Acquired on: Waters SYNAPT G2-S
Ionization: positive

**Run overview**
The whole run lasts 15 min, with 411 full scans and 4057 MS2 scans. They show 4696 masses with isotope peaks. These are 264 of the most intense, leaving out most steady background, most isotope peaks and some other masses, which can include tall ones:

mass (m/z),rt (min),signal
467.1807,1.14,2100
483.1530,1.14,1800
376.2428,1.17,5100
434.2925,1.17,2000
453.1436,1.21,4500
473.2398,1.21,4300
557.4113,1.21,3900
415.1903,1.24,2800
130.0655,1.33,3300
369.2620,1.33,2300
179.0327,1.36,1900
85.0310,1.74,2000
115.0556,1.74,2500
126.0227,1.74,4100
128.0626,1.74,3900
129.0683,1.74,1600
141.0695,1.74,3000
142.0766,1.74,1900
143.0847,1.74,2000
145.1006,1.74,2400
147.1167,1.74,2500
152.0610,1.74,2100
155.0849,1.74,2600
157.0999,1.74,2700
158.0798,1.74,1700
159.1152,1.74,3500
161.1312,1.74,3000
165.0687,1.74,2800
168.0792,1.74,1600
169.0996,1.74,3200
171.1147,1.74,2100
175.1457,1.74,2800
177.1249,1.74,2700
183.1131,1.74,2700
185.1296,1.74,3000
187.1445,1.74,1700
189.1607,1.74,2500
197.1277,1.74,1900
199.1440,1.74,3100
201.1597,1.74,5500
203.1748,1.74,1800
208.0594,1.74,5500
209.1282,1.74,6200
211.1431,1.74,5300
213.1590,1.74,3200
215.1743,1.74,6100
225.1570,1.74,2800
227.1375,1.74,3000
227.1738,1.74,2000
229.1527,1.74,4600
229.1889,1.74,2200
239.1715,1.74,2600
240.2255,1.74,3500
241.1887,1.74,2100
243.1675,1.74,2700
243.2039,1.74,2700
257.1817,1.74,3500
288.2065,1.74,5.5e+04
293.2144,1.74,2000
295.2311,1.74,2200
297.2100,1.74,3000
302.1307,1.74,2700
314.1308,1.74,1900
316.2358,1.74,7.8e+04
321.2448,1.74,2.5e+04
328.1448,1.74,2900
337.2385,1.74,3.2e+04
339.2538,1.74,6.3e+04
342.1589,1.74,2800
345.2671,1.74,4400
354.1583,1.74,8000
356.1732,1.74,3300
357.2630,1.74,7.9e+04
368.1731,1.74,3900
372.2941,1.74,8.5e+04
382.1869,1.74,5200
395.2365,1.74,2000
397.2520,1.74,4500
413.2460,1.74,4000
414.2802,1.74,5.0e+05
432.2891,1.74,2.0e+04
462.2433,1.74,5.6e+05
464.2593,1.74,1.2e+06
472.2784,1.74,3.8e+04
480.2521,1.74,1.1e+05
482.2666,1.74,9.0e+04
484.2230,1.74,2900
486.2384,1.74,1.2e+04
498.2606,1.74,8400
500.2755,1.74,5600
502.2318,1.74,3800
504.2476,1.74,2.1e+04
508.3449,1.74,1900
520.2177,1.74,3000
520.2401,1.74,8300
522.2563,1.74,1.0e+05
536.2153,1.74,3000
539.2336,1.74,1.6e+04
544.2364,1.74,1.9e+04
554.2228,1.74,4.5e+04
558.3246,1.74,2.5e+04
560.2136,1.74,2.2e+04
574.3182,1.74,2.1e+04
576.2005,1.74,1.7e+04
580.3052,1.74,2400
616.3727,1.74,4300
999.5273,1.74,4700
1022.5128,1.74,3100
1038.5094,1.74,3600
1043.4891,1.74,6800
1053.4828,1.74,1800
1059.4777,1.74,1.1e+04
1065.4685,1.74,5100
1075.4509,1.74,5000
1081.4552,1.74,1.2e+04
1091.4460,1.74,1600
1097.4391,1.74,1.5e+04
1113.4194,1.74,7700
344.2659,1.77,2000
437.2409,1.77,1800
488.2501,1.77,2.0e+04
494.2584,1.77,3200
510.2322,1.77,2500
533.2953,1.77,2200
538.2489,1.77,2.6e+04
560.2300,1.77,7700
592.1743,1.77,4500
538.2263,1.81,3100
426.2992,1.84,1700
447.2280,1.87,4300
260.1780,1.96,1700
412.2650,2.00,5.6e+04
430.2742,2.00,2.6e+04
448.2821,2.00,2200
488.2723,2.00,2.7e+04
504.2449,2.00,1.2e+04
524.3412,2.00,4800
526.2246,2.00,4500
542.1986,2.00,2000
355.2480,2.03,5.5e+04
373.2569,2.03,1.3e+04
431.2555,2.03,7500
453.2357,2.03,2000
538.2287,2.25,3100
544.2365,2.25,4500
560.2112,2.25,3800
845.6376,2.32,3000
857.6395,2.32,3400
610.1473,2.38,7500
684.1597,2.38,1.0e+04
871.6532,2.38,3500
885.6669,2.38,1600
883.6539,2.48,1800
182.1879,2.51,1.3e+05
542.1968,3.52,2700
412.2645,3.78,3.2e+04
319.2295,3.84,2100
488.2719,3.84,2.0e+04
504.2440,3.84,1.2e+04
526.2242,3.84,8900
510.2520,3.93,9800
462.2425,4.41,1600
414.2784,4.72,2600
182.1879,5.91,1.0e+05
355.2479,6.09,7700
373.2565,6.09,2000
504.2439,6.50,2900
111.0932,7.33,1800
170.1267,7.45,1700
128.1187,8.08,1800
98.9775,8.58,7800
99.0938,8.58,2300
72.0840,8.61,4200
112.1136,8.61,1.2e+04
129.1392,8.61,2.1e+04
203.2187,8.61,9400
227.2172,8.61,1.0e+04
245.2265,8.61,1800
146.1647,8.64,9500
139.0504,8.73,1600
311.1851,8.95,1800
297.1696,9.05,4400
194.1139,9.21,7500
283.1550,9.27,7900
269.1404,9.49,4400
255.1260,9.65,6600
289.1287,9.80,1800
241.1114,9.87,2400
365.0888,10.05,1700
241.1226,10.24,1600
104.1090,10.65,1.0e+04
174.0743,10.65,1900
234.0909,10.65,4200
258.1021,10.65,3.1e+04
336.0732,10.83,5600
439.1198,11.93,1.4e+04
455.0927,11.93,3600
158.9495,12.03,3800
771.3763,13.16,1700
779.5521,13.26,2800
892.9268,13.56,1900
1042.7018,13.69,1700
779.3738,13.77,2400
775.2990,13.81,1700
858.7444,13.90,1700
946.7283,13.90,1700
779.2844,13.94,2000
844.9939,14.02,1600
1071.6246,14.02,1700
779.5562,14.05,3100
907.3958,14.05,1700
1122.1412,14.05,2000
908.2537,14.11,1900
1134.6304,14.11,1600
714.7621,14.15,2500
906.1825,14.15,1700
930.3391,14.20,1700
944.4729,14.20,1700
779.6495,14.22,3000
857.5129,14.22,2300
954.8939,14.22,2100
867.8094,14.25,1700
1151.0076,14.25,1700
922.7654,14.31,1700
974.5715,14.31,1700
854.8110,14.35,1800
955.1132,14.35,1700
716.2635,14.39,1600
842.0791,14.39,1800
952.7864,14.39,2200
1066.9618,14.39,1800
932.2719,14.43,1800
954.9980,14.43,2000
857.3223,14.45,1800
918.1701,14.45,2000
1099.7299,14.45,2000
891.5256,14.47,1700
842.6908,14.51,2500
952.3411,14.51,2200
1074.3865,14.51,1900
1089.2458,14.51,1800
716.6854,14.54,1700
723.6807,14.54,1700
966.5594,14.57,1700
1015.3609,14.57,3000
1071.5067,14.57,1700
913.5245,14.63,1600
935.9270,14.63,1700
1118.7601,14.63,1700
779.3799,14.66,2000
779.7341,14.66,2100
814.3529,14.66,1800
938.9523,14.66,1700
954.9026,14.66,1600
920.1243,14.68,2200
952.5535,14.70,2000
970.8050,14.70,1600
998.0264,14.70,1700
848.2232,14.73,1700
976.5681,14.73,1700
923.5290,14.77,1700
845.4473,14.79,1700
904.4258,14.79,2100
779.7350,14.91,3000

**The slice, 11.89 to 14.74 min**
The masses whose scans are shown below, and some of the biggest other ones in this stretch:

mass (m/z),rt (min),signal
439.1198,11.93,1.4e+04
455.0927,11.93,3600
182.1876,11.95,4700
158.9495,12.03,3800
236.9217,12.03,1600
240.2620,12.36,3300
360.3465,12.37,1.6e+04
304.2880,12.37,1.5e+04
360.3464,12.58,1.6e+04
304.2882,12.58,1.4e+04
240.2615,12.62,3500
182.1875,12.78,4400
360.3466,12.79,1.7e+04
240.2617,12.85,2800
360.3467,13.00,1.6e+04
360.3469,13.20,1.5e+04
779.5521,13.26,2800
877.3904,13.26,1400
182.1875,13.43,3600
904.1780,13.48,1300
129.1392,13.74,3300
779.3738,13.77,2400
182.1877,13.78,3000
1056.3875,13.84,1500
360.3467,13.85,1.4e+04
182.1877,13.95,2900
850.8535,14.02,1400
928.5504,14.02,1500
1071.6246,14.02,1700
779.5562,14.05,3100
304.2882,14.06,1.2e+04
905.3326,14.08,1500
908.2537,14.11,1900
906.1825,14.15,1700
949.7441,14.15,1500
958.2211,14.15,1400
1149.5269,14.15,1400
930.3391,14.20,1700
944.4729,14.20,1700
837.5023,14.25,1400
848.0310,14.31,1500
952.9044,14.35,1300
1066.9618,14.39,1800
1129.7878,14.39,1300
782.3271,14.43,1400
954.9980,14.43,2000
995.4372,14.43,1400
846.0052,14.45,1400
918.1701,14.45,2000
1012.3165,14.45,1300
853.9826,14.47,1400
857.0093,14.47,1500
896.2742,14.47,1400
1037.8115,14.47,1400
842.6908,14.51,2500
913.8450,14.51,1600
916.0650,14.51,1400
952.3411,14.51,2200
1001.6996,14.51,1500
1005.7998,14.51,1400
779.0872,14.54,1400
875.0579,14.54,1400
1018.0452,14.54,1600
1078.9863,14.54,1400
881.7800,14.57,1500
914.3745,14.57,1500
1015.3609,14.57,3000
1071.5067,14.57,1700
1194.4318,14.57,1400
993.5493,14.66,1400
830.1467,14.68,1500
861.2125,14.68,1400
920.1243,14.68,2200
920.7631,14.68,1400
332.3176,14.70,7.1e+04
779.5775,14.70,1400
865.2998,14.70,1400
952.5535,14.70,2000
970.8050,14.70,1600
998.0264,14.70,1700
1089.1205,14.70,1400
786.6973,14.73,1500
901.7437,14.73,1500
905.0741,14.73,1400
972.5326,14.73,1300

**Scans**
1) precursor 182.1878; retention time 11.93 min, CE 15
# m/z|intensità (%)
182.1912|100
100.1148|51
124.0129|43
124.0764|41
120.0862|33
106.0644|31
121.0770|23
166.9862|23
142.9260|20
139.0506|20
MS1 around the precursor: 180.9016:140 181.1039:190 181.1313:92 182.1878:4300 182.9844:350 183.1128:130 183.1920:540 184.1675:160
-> Tentative composition C12H24N+. This scan alone may not settle the call. Some main peaks are unassigned, so the spectrum may be mixed.

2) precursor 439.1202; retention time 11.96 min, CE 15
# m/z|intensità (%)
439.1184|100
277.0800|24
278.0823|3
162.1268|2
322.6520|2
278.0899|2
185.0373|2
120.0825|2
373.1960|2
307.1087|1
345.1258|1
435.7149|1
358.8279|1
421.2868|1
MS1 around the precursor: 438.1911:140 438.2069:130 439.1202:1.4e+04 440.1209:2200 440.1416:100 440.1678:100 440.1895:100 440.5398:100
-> Candidate ion formulas, none certain: C14H24N4O10P+ 0.17.

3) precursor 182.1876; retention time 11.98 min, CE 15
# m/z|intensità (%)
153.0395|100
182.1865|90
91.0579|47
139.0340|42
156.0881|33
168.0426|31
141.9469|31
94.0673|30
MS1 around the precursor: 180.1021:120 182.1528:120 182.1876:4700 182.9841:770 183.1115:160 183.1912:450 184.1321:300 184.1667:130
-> Tentative composition C12H24N+. This scan alone may not settle the call. Some main peaks are unassigned, so the spectrum may be mixed.

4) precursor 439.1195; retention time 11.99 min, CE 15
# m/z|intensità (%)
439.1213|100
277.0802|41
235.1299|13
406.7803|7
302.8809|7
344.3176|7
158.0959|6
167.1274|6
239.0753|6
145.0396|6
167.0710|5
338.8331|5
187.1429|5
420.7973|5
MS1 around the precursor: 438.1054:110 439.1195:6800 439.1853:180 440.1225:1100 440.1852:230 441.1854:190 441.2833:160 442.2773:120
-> No annotation.

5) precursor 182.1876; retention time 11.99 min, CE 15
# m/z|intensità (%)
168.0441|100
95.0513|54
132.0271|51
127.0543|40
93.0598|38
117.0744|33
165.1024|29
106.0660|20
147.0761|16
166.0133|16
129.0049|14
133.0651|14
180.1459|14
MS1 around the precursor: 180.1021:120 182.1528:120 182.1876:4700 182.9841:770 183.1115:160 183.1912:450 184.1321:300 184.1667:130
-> Tentative composition C12H24N+. This scan alone may not settle the call. Some main peaks are unassigned, so the spectrum may be mixed.

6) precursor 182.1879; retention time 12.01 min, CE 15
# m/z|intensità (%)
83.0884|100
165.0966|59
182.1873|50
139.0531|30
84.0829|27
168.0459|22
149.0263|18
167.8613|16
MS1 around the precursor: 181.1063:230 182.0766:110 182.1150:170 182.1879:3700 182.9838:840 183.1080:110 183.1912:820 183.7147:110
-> Tentative composition C12H24N+. This scan alone may not settle the call. Some main peaks are unassigned, so the spectrum may be mixed.

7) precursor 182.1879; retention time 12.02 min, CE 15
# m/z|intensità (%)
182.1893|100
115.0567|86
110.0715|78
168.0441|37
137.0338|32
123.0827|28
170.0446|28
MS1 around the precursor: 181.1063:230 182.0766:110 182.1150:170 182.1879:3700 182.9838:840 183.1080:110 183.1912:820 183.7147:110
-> Tentative composition C12H24N+. This scan alone may not settle the call. Some main peaks are unassigned, so the spectrum may be mixed.

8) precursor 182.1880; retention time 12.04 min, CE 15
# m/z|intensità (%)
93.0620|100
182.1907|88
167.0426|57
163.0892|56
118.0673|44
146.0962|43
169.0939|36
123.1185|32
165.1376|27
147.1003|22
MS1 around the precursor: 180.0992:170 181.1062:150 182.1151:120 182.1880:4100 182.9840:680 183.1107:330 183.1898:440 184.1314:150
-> Tentative composition C12H24N+. This scan alone may not settle the call. Some main peaks are unassigned, so the spectrum may be mixed.

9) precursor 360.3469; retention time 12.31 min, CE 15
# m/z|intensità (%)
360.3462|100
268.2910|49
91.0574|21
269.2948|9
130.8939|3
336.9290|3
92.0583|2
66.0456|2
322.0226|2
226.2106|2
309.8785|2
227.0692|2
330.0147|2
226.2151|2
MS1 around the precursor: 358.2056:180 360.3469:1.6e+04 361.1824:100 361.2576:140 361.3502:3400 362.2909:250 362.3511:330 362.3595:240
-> Tentative composition C21H46NO3+. This spectrum alone may not be enough to confirm it.

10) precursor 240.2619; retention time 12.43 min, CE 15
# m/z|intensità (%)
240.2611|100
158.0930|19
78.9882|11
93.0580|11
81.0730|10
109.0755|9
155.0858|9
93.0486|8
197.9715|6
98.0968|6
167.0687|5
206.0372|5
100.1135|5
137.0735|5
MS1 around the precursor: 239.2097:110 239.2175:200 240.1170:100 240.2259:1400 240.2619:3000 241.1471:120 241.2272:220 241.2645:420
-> Unassigned.

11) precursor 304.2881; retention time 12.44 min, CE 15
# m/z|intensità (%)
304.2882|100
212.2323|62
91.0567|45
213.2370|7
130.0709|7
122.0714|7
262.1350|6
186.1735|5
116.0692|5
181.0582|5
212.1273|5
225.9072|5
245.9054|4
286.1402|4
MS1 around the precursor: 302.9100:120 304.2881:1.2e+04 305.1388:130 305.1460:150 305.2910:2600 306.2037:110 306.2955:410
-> Unknown.

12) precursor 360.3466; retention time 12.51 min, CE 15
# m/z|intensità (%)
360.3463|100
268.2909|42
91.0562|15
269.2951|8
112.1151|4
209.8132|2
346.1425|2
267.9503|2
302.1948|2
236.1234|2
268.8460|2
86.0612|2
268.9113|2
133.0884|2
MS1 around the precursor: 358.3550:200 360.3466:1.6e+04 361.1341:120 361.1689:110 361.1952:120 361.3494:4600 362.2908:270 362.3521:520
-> Tentative composition C21H46NO3+. This spectrum alone may not be enough to confirm it.

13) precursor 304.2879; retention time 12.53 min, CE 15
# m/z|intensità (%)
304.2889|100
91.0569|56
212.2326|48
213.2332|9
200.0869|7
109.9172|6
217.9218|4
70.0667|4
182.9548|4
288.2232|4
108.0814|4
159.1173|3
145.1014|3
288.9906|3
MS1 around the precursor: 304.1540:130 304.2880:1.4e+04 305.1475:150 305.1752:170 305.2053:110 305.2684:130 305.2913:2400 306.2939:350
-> Low-mass fragments fit 70.0667 C4H8N+.

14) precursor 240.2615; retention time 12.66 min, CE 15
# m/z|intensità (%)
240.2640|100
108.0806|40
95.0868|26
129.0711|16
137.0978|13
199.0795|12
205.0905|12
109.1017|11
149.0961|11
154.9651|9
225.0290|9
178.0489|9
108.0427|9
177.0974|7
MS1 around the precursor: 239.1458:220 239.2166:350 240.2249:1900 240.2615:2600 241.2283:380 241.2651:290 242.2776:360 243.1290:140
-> No annotation. The spectrum may be mixed.

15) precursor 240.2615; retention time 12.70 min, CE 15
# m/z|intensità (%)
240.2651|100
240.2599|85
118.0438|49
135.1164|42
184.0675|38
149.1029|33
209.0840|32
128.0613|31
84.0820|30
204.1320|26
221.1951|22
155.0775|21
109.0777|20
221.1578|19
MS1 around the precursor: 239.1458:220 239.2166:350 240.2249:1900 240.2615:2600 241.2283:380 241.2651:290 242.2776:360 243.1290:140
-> No confident match or formula. The spectrum may be mixed.

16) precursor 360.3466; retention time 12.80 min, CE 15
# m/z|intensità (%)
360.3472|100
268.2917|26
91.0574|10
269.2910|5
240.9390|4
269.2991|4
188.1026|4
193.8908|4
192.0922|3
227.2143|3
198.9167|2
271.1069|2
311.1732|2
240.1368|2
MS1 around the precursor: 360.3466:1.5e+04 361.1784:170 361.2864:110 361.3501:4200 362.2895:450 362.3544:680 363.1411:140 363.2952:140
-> Tentative composition C21H46NO3+. This spectrum alone may not be enough to confirm it.

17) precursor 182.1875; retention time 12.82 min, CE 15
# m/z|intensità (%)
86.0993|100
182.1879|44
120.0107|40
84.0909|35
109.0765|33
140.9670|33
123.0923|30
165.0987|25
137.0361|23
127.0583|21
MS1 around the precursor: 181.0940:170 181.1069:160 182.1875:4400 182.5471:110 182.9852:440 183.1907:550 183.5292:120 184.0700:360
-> Not annotated.

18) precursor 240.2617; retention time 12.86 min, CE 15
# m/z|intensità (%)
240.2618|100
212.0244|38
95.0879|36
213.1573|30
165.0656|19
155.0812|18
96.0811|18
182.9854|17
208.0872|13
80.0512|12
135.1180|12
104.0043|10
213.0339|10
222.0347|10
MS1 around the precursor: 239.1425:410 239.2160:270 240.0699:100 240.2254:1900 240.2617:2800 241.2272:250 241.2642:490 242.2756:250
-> No confident match or formula.

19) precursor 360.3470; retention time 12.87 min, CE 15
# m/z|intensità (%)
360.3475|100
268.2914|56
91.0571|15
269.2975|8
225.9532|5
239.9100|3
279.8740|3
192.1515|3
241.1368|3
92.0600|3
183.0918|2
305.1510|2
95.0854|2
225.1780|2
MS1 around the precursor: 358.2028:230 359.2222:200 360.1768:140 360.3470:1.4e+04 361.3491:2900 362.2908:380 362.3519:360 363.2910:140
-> Tentative composition C21H46NO3+. This spectrum alone may not be enough to confirm it.

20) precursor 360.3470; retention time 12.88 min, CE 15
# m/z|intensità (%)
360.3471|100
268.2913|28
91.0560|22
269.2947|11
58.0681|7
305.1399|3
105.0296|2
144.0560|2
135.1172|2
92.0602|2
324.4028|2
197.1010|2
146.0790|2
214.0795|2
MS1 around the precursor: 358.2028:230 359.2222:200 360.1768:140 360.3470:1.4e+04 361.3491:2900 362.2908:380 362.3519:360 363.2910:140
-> Tentative composition C21H46NO3+. This spectrum alone may not be enough to confirm it.

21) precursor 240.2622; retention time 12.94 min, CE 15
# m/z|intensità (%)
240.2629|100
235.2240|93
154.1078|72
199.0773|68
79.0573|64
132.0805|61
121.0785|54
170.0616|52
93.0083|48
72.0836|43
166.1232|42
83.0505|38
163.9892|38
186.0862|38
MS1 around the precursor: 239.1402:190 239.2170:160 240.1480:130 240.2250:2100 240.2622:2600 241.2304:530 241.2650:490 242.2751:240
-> No confident match or formula. The spectrum may be mixed.

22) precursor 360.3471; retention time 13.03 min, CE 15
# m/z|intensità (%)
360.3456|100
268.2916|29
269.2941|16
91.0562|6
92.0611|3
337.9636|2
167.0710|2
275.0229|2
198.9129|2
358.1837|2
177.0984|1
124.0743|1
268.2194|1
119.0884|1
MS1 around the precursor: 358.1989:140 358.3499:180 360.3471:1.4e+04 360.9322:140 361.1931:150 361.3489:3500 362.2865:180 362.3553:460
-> Tentative composition C21H46NO3+. This spectrum alone may not be enough to confirm it.

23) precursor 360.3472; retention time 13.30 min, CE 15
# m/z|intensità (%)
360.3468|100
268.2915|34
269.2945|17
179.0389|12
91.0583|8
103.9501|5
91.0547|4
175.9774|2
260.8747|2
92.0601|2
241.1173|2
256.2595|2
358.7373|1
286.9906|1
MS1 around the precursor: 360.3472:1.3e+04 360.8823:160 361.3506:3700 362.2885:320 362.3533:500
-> Tentative composition C21H46NO3+. This spectrum alone may not be enough to confirm it.

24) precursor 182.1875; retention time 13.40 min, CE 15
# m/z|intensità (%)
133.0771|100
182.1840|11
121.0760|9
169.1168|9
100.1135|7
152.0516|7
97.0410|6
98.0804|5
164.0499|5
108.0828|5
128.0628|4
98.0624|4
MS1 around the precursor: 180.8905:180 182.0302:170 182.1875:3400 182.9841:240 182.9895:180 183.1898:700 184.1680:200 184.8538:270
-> Unknown.

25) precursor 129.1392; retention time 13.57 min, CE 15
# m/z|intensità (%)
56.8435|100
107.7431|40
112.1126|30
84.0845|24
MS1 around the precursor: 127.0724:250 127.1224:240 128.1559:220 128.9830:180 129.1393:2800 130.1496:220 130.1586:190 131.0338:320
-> Likely formula C7H16N2 ([M+H]+, ion C7H17N2+). Some main peaks are unassigned, so the spectrum may be mixed.

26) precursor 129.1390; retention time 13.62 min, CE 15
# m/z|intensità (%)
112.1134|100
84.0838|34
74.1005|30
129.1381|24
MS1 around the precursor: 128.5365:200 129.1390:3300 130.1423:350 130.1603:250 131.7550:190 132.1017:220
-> Tentative composition C7H17N2+. Confidence 0.63.
Peak formulas, by exact mass: 112.1134: C7H14N+ loss of NH3 | 129.1381: precursor
Structure candidates for C7H16N2 [M+H]+, most likely first: 1-Methylpyrrolidine-2-ethylamine, CN1CCCC1CCN 0.10 | none of these 0.90

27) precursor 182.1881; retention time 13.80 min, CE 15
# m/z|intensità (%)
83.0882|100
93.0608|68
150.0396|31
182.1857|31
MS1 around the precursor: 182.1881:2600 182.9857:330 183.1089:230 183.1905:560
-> Tentative composition C12H24N+. Some main peaks are unassigned, so the spectrum may be mixed.

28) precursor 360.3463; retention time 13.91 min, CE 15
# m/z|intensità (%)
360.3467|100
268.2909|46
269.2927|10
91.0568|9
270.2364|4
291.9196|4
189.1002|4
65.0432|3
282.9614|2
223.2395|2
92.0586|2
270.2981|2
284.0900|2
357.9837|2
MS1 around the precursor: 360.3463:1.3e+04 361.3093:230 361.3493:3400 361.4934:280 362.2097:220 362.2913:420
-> Tentative composition C21H46NO3+. This spectrum alone may not be enough to confirm it.

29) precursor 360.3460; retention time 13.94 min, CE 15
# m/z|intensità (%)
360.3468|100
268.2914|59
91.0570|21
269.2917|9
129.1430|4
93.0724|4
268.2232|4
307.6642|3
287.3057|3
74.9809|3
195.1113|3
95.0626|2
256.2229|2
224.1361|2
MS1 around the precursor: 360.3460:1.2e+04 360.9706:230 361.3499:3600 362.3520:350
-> Tentative composition C21H46NO3+. This spectrum alone may not be enough to confirm it.

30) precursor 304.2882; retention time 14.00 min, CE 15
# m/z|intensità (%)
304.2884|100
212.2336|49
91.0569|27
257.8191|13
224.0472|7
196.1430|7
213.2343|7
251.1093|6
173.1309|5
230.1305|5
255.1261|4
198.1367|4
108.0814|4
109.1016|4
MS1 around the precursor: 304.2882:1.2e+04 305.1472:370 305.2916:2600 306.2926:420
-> Not annotated.

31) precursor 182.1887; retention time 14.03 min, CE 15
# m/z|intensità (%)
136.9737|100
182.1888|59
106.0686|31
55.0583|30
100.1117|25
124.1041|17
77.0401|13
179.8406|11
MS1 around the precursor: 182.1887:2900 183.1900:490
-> Tentative composition C12H24N+. Some main peaks are unassigned, so the spectrum may be mixed.

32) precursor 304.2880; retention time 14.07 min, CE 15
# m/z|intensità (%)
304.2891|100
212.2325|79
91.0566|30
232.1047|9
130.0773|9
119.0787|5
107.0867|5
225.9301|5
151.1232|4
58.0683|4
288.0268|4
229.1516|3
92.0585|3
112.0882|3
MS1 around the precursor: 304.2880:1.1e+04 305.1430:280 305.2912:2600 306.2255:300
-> Not annotated.

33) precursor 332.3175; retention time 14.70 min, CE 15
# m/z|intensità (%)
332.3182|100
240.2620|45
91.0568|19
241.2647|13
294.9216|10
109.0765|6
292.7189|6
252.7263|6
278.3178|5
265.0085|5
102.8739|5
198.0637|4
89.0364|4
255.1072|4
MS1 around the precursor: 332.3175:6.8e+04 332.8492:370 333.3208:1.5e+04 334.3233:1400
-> Low-mass fragments fit 109.0765 C6H9N2+.

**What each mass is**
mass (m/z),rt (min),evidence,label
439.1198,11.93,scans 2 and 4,unassigned
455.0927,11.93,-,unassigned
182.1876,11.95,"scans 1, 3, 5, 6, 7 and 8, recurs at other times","tentatively C12H24N+ (the spectrum may be mixed) (perhaps background, or a peak's tail)"
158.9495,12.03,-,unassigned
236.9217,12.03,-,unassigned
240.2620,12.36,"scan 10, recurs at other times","unassigned (perhaps background, or a peak's tail)"
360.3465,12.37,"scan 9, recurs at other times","tentatively C21H46NO3+ (perhaps background, or a peak's tail)"
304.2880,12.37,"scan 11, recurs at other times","unassigned (perhaps background, or a peak's tail)"
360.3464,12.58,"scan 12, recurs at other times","tentatively C21H46NO3+ (perhaps background, or a peak's tail)"
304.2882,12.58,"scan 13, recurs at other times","unassigned (perhaps background, or a peak's tail)"
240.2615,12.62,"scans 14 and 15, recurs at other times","unassigned (perhaps background, or a peak's tail)"
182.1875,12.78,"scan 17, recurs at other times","unassigned (perhaps background, or a peak's tail)"
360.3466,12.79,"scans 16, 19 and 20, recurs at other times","tentatively C21H46NO3+ (perhaps background, or a peak's tail)"
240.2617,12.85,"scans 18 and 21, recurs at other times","unassigned (perhaps background, or a peak's tail)"
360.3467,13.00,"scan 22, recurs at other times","tentatively C21H46NO3+ (perhaps background, or a peak's tail)"
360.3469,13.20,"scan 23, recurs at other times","tentatively C21H46NO3+ (perhaps background, or a peak's tail)"
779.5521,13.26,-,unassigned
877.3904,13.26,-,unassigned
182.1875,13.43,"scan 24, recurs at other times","unassigned (perhaps background, or a peak's tail)"
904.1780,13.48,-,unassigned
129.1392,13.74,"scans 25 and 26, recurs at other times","probably C7H16N2 [M+H]+ (the spectrum may be mixed) (perhaps background, or a peak's tail)"
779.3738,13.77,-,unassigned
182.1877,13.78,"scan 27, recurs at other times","tentatively C12H24N+ (the spectrum may be mixed) (perhaps background, or a peak's tail)"
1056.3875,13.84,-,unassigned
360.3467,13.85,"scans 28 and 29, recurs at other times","tentatively C21H46NO3+ (perhaps background, or a peak's tail)"
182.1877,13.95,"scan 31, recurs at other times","tentatively C12H24N+ (the spectrum may be mixed) (perhaps background, or a peak's tail)"
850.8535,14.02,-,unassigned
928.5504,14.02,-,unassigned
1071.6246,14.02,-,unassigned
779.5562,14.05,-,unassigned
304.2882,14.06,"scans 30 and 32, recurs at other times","unassigned (perhaps background, or a peak's tail)"
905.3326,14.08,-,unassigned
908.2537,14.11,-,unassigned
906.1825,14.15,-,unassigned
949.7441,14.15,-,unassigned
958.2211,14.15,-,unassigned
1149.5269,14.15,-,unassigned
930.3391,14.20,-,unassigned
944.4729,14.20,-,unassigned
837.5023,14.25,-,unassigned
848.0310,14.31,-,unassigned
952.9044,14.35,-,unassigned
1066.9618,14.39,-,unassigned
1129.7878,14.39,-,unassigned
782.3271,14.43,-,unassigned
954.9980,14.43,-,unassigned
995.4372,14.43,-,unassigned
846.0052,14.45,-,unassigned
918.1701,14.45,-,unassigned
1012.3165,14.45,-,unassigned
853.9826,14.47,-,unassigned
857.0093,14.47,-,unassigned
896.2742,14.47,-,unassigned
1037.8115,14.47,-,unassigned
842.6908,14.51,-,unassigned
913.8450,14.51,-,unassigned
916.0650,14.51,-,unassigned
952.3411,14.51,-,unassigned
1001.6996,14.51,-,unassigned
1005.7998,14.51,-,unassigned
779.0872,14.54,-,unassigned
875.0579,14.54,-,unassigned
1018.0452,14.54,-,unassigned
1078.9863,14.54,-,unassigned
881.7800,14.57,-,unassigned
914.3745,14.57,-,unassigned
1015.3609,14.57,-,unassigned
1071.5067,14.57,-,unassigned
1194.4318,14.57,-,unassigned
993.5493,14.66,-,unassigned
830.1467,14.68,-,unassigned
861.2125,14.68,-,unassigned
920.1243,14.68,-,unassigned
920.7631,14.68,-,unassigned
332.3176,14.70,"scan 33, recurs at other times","unassigned (perhaps background, or a peak's tail)"
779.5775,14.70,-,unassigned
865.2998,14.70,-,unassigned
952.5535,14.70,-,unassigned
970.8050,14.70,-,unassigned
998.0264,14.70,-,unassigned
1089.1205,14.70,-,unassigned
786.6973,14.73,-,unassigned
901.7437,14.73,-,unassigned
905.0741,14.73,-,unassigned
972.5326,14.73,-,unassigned